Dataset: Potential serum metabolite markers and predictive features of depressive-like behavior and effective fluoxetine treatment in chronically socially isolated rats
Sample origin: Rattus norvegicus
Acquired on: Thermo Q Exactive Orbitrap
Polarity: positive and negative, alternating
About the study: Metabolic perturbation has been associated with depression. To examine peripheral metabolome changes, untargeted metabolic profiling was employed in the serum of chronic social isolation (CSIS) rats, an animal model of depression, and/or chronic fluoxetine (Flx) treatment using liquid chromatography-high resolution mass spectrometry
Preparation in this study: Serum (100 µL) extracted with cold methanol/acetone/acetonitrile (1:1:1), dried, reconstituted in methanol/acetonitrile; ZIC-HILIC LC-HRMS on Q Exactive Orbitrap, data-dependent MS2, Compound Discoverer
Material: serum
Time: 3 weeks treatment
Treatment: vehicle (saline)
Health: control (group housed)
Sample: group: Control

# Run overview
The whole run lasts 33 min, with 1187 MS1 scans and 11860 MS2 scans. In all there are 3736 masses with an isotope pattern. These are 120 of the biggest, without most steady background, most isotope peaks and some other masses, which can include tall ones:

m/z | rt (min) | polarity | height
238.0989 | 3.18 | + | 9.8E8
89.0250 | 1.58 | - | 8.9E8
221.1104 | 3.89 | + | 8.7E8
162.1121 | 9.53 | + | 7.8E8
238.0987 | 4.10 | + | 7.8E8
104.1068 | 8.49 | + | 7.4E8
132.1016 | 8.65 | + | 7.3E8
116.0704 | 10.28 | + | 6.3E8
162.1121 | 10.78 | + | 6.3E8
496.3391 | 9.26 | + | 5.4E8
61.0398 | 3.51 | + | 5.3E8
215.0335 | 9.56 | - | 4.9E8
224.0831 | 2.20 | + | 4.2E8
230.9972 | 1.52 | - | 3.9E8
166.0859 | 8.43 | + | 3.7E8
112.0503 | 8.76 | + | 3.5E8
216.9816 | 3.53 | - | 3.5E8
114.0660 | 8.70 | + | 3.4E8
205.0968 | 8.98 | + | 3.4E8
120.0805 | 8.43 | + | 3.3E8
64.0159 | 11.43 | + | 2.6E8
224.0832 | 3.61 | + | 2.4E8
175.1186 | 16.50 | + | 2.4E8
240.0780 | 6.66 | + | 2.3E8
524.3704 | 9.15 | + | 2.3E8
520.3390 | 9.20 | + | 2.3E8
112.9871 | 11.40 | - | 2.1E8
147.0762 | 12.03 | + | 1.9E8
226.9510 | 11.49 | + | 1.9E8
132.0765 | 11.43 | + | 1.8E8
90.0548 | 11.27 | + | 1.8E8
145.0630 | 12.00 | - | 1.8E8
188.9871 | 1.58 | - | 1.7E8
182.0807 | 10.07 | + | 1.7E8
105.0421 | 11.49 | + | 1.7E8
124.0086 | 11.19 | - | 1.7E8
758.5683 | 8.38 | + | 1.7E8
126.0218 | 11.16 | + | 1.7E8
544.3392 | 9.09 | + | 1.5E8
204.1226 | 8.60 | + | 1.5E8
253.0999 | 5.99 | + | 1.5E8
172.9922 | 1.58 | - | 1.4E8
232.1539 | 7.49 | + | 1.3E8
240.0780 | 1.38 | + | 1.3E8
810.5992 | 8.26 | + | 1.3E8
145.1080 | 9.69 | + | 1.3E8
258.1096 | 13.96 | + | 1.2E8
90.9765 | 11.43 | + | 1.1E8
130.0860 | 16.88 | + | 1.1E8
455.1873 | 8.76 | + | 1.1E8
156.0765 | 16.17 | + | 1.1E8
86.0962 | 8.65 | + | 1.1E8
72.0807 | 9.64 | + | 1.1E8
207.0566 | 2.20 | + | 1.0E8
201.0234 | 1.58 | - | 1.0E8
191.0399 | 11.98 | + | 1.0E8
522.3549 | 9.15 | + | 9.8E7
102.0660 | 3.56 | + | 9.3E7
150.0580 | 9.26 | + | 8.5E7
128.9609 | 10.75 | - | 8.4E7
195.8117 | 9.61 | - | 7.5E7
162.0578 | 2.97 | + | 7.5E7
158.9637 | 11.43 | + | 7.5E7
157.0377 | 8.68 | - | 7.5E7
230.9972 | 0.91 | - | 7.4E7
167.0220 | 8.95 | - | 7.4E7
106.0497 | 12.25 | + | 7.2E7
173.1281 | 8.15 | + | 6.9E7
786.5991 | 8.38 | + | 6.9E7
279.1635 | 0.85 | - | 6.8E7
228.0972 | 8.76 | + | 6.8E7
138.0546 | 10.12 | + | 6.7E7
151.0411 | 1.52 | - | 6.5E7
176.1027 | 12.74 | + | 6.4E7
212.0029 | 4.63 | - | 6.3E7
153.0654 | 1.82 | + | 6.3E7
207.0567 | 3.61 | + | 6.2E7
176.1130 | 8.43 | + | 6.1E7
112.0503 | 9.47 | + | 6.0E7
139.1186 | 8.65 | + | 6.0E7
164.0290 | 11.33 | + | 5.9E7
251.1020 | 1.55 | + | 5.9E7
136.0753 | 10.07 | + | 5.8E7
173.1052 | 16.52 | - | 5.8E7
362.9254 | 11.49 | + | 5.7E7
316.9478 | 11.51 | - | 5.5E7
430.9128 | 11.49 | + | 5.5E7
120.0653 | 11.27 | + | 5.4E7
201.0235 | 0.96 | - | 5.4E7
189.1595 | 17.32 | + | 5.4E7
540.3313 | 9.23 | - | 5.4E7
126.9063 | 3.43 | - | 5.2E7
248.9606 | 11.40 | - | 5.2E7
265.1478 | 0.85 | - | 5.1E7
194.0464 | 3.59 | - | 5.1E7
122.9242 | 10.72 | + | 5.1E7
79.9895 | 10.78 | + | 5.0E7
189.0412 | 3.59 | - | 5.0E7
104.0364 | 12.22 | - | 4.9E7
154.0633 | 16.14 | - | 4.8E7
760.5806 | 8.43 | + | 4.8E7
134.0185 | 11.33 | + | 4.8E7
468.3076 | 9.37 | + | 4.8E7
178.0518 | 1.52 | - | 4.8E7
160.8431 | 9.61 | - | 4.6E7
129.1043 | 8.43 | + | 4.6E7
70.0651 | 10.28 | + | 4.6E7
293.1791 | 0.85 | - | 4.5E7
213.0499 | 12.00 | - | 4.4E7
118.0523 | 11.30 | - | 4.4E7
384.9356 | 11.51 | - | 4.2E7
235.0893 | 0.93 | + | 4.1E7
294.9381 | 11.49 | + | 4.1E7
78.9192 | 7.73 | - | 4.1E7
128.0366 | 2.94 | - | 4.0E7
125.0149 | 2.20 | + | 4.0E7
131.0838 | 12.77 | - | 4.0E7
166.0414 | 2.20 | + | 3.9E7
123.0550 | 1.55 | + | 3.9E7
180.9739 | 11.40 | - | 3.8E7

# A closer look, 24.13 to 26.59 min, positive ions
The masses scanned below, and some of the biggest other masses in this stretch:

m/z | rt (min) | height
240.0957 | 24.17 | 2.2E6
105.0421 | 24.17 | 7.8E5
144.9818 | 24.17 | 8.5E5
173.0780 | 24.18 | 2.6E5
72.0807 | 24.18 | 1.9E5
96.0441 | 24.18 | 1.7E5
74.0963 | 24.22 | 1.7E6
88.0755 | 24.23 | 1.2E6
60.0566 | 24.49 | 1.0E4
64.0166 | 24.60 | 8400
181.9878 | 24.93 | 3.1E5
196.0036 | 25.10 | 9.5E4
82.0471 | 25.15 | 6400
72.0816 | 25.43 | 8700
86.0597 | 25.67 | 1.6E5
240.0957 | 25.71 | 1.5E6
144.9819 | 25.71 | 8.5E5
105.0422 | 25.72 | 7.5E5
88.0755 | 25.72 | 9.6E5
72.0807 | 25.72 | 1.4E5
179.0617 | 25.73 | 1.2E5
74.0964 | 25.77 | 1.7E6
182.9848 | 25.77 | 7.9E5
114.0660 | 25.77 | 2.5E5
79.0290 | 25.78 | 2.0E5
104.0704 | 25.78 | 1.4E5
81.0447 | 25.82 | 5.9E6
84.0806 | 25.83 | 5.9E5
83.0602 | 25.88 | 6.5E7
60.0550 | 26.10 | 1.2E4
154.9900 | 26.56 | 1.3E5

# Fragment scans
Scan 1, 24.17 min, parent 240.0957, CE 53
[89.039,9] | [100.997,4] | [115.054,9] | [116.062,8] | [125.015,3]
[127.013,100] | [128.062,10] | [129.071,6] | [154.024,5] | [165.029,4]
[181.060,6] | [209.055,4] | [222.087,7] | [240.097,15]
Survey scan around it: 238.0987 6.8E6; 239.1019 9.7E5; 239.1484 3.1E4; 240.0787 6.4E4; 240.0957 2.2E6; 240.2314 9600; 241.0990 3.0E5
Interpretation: Ion formula C13H17ClNO+; adduct and structure open. The selected precursor is its M+2 isotope peak.

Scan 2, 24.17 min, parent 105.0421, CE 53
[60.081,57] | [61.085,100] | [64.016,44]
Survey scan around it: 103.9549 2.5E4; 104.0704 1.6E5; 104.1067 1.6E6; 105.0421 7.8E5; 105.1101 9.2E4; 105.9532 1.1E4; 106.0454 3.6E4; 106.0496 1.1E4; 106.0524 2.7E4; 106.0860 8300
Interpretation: Best ion formula, uncertain: C4H6N2Na+. Another ion of the same compound would help confirm this.

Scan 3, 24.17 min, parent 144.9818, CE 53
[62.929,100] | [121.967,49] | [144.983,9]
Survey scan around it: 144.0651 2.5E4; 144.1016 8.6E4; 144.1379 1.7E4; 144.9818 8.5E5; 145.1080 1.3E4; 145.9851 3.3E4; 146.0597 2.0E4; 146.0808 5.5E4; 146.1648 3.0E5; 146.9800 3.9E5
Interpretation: Reads as inorganic or metal-containing ion.

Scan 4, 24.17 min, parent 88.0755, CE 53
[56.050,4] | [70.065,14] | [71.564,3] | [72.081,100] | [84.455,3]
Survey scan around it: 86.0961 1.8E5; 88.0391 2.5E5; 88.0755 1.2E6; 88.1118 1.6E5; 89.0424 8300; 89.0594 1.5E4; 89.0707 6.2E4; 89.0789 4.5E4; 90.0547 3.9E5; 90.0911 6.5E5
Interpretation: Likely formula C4H9NO ([M+H]+, ion C4H10NO+).

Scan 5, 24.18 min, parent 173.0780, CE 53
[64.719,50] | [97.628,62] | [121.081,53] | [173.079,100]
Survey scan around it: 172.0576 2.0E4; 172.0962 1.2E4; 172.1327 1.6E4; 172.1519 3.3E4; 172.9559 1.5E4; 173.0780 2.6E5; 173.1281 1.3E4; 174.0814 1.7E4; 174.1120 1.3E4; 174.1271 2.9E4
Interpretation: Best ion formula, uncertain: C6H14NaO4+. Another ion of the same compound would help confirm this. Some main peaks are unassigned, so the spectrum may be mixed.

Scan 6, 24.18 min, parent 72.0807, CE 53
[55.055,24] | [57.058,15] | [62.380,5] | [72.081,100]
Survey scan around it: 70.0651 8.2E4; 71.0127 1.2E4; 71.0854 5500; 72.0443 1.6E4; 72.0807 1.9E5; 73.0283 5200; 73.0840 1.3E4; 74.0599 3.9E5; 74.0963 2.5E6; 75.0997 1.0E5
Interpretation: Likely formula C4H9N ([M+H]+, ion C4H10N+).
Possible structures (probability): Pyrrolidine, C1CCNC1 as [M+H]+ 13% | 1-amino-2-methylpropan-2-ol, CC(C)(O)CN as [M+H-H2O]+ 5% | something else 82%
Fragment ions: 55.055 C4H7+ (loss of NH3) | 72.081 precursor

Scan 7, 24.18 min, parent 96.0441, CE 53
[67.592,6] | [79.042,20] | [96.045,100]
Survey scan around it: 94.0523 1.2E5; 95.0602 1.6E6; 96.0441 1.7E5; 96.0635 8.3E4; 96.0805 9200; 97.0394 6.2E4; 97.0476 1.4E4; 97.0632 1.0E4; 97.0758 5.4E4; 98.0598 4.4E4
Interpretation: Likely formula C5H5NO ([M+H]+, ion C5H6NO+). This scan alone may not settle the call.
Possible structures for C5H5NO [M+H]+ (probability): Pyridine-N-oxide, [O-][n+]1ccccc1 48% | N-cyclopenta-2,4-dien-1-ylidenehydroxylamine, ON=C1C=CC=C1 9% | something else 43%
Fragment ions: 79.042 C5H5N+• | 96.045 precursor

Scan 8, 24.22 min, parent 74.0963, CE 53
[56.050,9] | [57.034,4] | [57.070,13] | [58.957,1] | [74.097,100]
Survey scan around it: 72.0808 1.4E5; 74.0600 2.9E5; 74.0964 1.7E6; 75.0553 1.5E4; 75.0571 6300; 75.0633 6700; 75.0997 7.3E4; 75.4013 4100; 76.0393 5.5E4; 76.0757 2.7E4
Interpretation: Ion formula C4H12N+; adduct and structure open.

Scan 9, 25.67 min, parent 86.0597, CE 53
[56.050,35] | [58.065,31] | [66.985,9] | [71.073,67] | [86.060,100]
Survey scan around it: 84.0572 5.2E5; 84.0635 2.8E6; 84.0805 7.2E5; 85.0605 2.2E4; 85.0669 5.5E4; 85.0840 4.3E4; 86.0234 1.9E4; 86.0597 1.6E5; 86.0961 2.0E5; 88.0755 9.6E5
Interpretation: Likely formula C4H7NO ([M+H]+, ion C4H8NO+). The spectrum may be mixed.

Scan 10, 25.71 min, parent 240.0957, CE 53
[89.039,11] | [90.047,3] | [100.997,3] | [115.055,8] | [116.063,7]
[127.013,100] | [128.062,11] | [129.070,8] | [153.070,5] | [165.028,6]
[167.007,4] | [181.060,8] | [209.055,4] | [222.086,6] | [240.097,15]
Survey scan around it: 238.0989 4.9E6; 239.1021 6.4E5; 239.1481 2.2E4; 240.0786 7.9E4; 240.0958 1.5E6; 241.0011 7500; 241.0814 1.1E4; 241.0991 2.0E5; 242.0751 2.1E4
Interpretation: Ion formula C13H17ClNO+; adduct and structure open. The selected precursor is its M+2 isotope peak.

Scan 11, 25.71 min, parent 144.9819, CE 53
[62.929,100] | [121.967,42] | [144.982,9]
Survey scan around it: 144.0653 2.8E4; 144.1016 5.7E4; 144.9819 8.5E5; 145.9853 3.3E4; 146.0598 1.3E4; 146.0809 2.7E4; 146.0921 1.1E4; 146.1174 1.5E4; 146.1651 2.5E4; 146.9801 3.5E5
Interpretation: Reads as inorganic or metal-containing ion.

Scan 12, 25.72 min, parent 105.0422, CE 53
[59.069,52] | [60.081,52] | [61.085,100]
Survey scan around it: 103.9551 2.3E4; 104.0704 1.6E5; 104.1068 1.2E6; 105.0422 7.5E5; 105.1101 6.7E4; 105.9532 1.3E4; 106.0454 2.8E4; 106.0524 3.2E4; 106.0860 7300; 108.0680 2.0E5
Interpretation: Best ion formula, uncertain: C4H6N2Na+. Another ion of the same compound would help confirm this.

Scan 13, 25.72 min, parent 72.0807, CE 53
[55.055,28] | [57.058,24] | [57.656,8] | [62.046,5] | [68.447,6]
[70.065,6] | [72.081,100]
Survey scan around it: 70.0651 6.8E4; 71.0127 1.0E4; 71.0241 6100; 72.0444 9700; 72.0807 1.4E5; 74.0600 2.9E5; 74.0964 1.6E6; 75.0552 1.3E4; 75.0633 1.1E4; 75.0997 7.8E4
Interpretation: Likely formula C4H9N ([M+H]+, ion C4H10N+).
Possible structures for C4H9N [M+H]+ (probability): Pyrrolidine, C1CCNC1 13% | N-methylprop-2-en-1-amine, C=CCNC 4% | something else 83%
Fragment ions: 55.055 C4H7+ (loss of NH3) | 72.081 precursor

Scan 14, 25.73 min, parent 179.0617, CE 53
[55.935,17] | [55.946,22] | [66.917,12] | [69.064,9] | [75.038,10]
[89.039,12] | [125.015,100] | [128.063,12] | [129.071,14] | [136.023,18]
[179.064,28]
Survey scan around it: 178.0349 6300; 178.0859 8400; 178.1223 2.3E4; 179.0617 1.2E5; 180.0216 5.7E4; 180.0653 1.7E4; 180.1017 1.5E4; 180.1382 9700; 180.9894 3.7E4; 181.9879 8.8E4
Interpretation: Ion formula C11H12Cl+; adduct and structure open. This scan alone may not settle the call.
Possible structures for C11H13ClO [M+H-H2O]+ (probability): 1-(2-chlorophenyl)cyclopentan-1-ol, OC1(c2ccccc2Cl)CCCC1 5% | (2-chlorophenyl)-cyclobutylmethanol, OC(c1ccccc1Cl)C1CCC1 4% | 1-[(2-chlorophenyl)methyl]cyclobutan-1-ol, OC1(Cc2ccccc2Cl)CCC1 3% | (4-chlorophenyl)-cyclobutylmethanol, OC(c1ccc(Cl)cc1)C1CCC1 3% | something else 85%
Fragment ions: 89.039 C7H5+ (loss of C4H7Cl) | 125.015 C7H6Cl+ (loss of C4H6) | 129.071 C10H9+ (loss of CH3Cl) | 179.064 precursor

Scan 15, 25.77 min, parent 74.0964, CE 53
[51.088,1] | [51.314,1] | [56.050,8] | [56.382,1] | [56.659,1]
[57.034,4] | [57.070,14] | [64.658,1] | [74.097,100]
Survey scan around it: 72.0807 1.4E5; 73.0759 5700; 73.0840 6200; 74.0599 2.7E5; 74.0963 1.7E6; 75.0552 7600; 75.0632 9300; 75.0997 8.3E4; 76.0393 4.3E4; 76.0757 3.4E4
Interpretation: Ion formula C4H12N+; adduct and structure open. Likely class: Organonitrogen compounds.
Fragment ions: 57.070 C4H9+ (loss of NH3) | 74.097 precursor

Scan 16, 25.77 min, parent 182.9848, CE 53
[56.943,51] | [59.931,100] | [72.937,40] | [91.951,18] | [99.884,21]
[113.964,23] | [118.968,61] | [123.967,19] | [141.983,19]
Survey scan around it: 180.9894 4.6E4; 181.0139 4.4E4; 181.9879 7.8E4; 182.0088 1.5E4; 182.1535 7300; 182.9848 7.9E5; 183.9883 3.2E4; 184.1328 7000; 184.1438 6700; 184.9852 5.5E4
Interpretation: Reads as inorganic or metal-containing ion.

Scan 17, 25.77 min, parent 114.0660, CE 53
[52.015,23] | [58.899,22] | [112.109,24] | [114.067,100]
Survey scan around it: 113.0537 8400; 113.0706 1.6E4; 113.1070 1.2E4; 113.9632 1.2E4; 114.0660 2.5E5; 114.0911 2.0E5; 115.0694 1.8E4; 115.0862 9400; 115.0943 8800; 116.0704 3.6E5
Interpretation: Best ion formula, uncertain: C4H8N3O+.

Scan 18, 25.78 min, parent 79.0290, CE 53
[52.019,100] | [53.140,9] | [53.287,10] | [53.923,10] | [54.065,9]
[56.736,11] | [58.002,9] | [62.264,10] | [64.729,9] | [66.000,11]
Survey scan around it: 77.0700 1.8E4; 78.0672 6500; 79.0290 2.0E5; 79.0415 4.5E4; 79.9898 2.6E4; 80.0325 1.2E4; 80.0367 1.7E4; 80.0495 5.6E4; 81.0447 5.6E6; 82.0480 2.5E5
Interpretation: Likely formula C4H2N2 ([M+H]+, ion C4H3N2+). This scan alone may not settle the call.
Fragment ions: 52.019 C3H2N+ (loss of HCN)

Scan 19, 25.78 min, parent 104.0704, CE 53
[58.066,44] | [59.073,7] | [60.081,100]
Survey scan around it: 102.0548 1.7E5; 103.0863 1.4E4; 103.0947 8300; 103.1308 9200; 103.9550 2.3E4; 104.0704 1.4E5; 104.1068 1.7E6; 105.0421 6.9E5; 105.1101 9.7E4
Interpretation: Likely formula C4H9NO2 ([M+H]+, ion C4H10NO2+). The spectrum may be mixed.
Fragment ions: 58.066 C3H8N+ (loss of CH2O2) | 60.081 C3H10N+ (loss of CO2)

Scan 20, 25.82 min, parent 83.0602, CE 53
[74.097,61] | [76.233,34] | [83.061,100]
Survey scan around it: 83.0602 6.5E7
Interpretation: Best ion formula, uncertain: C4H7N2+. This scan alone may not settle the call.

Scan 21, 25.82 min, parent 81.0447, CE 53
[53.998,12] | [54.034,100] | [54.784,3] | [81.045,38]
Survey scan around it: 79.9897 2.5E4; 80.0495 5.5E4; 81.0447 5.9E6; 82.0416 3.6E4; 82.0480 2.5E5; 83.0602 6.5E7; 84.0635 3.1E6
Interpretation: Likely formula C4H4N2 ([M+H]+, ion C4H5N2+).
Possible structures for C4H4N2 [M+H]+ (probability): Pyrimidine, c1cncnc1 29% | Pyridazine, c1ccnnc1 7% | Pyrazine, c1cnccn1 7% | something else 57%
Fragment ions: 54.034 C3H4N+ (loss of HCN) | 81.045 precursor

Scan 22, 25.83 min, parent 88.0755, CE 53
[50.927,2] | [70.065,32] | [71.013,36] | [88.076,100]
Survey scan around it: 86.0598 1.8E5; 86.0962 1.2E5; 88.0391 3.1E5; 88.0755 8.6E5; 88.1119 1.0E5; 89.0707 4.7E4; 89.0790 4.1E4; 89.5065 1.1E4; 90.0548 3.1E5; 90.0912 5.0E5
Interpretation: Likely formula C4H9NO ([M+H]+, ion C4H10NO+).

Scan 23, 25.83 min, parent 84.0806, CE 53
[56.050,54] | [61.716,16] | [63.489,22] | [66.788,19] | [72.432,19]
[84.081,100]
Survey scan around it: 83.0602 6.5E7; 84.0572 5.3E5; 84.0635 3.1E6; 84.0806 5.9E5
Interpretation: Ion formula C5H10N+; adduct and structure open. This scan alone may not settle the call. The spectrum may be mixed.

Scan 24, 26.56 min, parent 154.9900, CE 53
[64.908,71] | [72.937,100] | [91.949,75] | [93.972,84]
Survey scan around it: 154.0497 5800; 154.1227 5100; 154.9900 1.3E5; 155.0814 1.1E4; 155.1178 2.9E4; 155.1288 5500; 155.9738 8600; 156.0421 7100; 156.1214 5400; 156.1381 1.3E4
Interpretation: Reads as inorganic or metal-containing ion.

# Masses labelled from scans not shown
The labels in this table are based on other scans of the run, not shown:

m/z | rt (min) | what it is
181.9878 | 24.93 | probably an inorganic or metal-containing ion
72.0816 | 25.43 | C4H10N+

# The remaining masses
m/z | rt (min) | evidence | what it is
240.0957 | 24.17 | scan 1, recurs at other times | perhaps an isotope peak of C13H17ClNO+ (perhaps background, or a peak's tail)
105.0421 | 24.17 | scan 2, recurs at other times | tentatively C4H6N2Na+ (perhaps background, or a peak's tail)
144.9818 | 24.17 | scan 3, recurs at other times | probably an inorganic or metal-containing ion (perhaps background, or a peak's tail)
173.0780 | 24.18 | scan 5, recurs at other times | tentatively C6H14NaO4+ (the spectrum may be mixed) (perhaps background, or a peak's tail)
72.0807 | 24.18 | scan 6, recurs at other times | probably C4H9N [M+H]+ (perhaps background, or a peak's tail)
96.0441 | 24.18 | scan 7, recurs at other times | probably C5H5NO [M+H]+ (perhaps background, or a peak's tail)
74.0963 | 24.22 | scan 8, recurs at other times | probably C4H12N+ (perhaps background, or a peak's tail)
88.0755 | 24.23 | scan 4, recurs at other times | probably C4H9NO [M+H]+ (perhaps background, or a peak's tail)
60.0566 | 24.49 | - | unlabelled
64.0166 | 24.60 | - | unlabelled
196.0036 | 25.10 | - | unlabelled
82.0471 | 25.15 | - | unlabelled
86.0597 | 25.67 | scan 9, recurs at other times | probably C4H7NO [M+H]+ (the spectrum may be mixed) (perhaps background, or a peak's tail)
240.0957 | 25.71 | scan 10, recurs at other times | perhaps an isotope peak of C13H17ClNO+ (perhaps background, or a peak's tail)
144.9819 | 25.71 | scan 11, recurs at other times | probably an inorganic or metal-containing ion (perhaps background, or a peak's tail)
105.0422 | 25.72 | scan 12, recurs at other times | tentatively C4H6N2Na+ (perhaps background, or a peak's tail)
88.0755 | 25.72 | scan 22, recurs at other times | probably C4H9NO [M+H]+ (perhaps background, or a peak's tail)
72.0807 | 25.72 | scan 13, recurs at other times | probably C4H9N [M+H]+ (perhaps background, or a peak's tail)
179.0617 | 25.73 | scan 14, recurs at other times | probably C11H12Cl+ (perhaps background, or a peak's tail)
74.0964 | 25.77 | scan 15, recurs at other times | C4H12N+ (perhaps background, or a peak's tail)
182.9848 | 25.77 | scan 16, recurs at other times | probably an inorganic or metal-containing ion (perhaps background, or a peak's tail)
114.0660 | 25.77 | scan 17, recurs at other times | tentatively C4H8N3O+ (perhaps background, or a peak's tail)
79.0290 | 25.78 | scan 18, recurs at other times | probably C4H2N2 [M+H]+ (perhaps background, or a peak's tail)
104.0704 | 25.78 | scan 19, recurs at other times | probably C4H9NO2 [M+H]+ (the spectrum may be mixed) (perhaps background, or a peak's tail)
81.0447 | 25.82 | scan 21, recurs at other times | probably C4H4N2 [M+H]+ (perhaps background, or a peak's tail)
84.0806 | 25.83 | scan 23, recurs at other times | probably C5H10N+ (the spectrum may be mixed) (perhaps background, or a peak's tail)
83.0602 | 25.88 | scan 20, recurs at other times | tentatively C4H7N2+ (perhaps background, or a peak's tail)
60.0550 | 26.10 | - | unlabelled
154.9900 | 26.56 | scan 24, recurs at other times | probably an inorganic or metal-containing ion (perhaps background, or a peak's tail)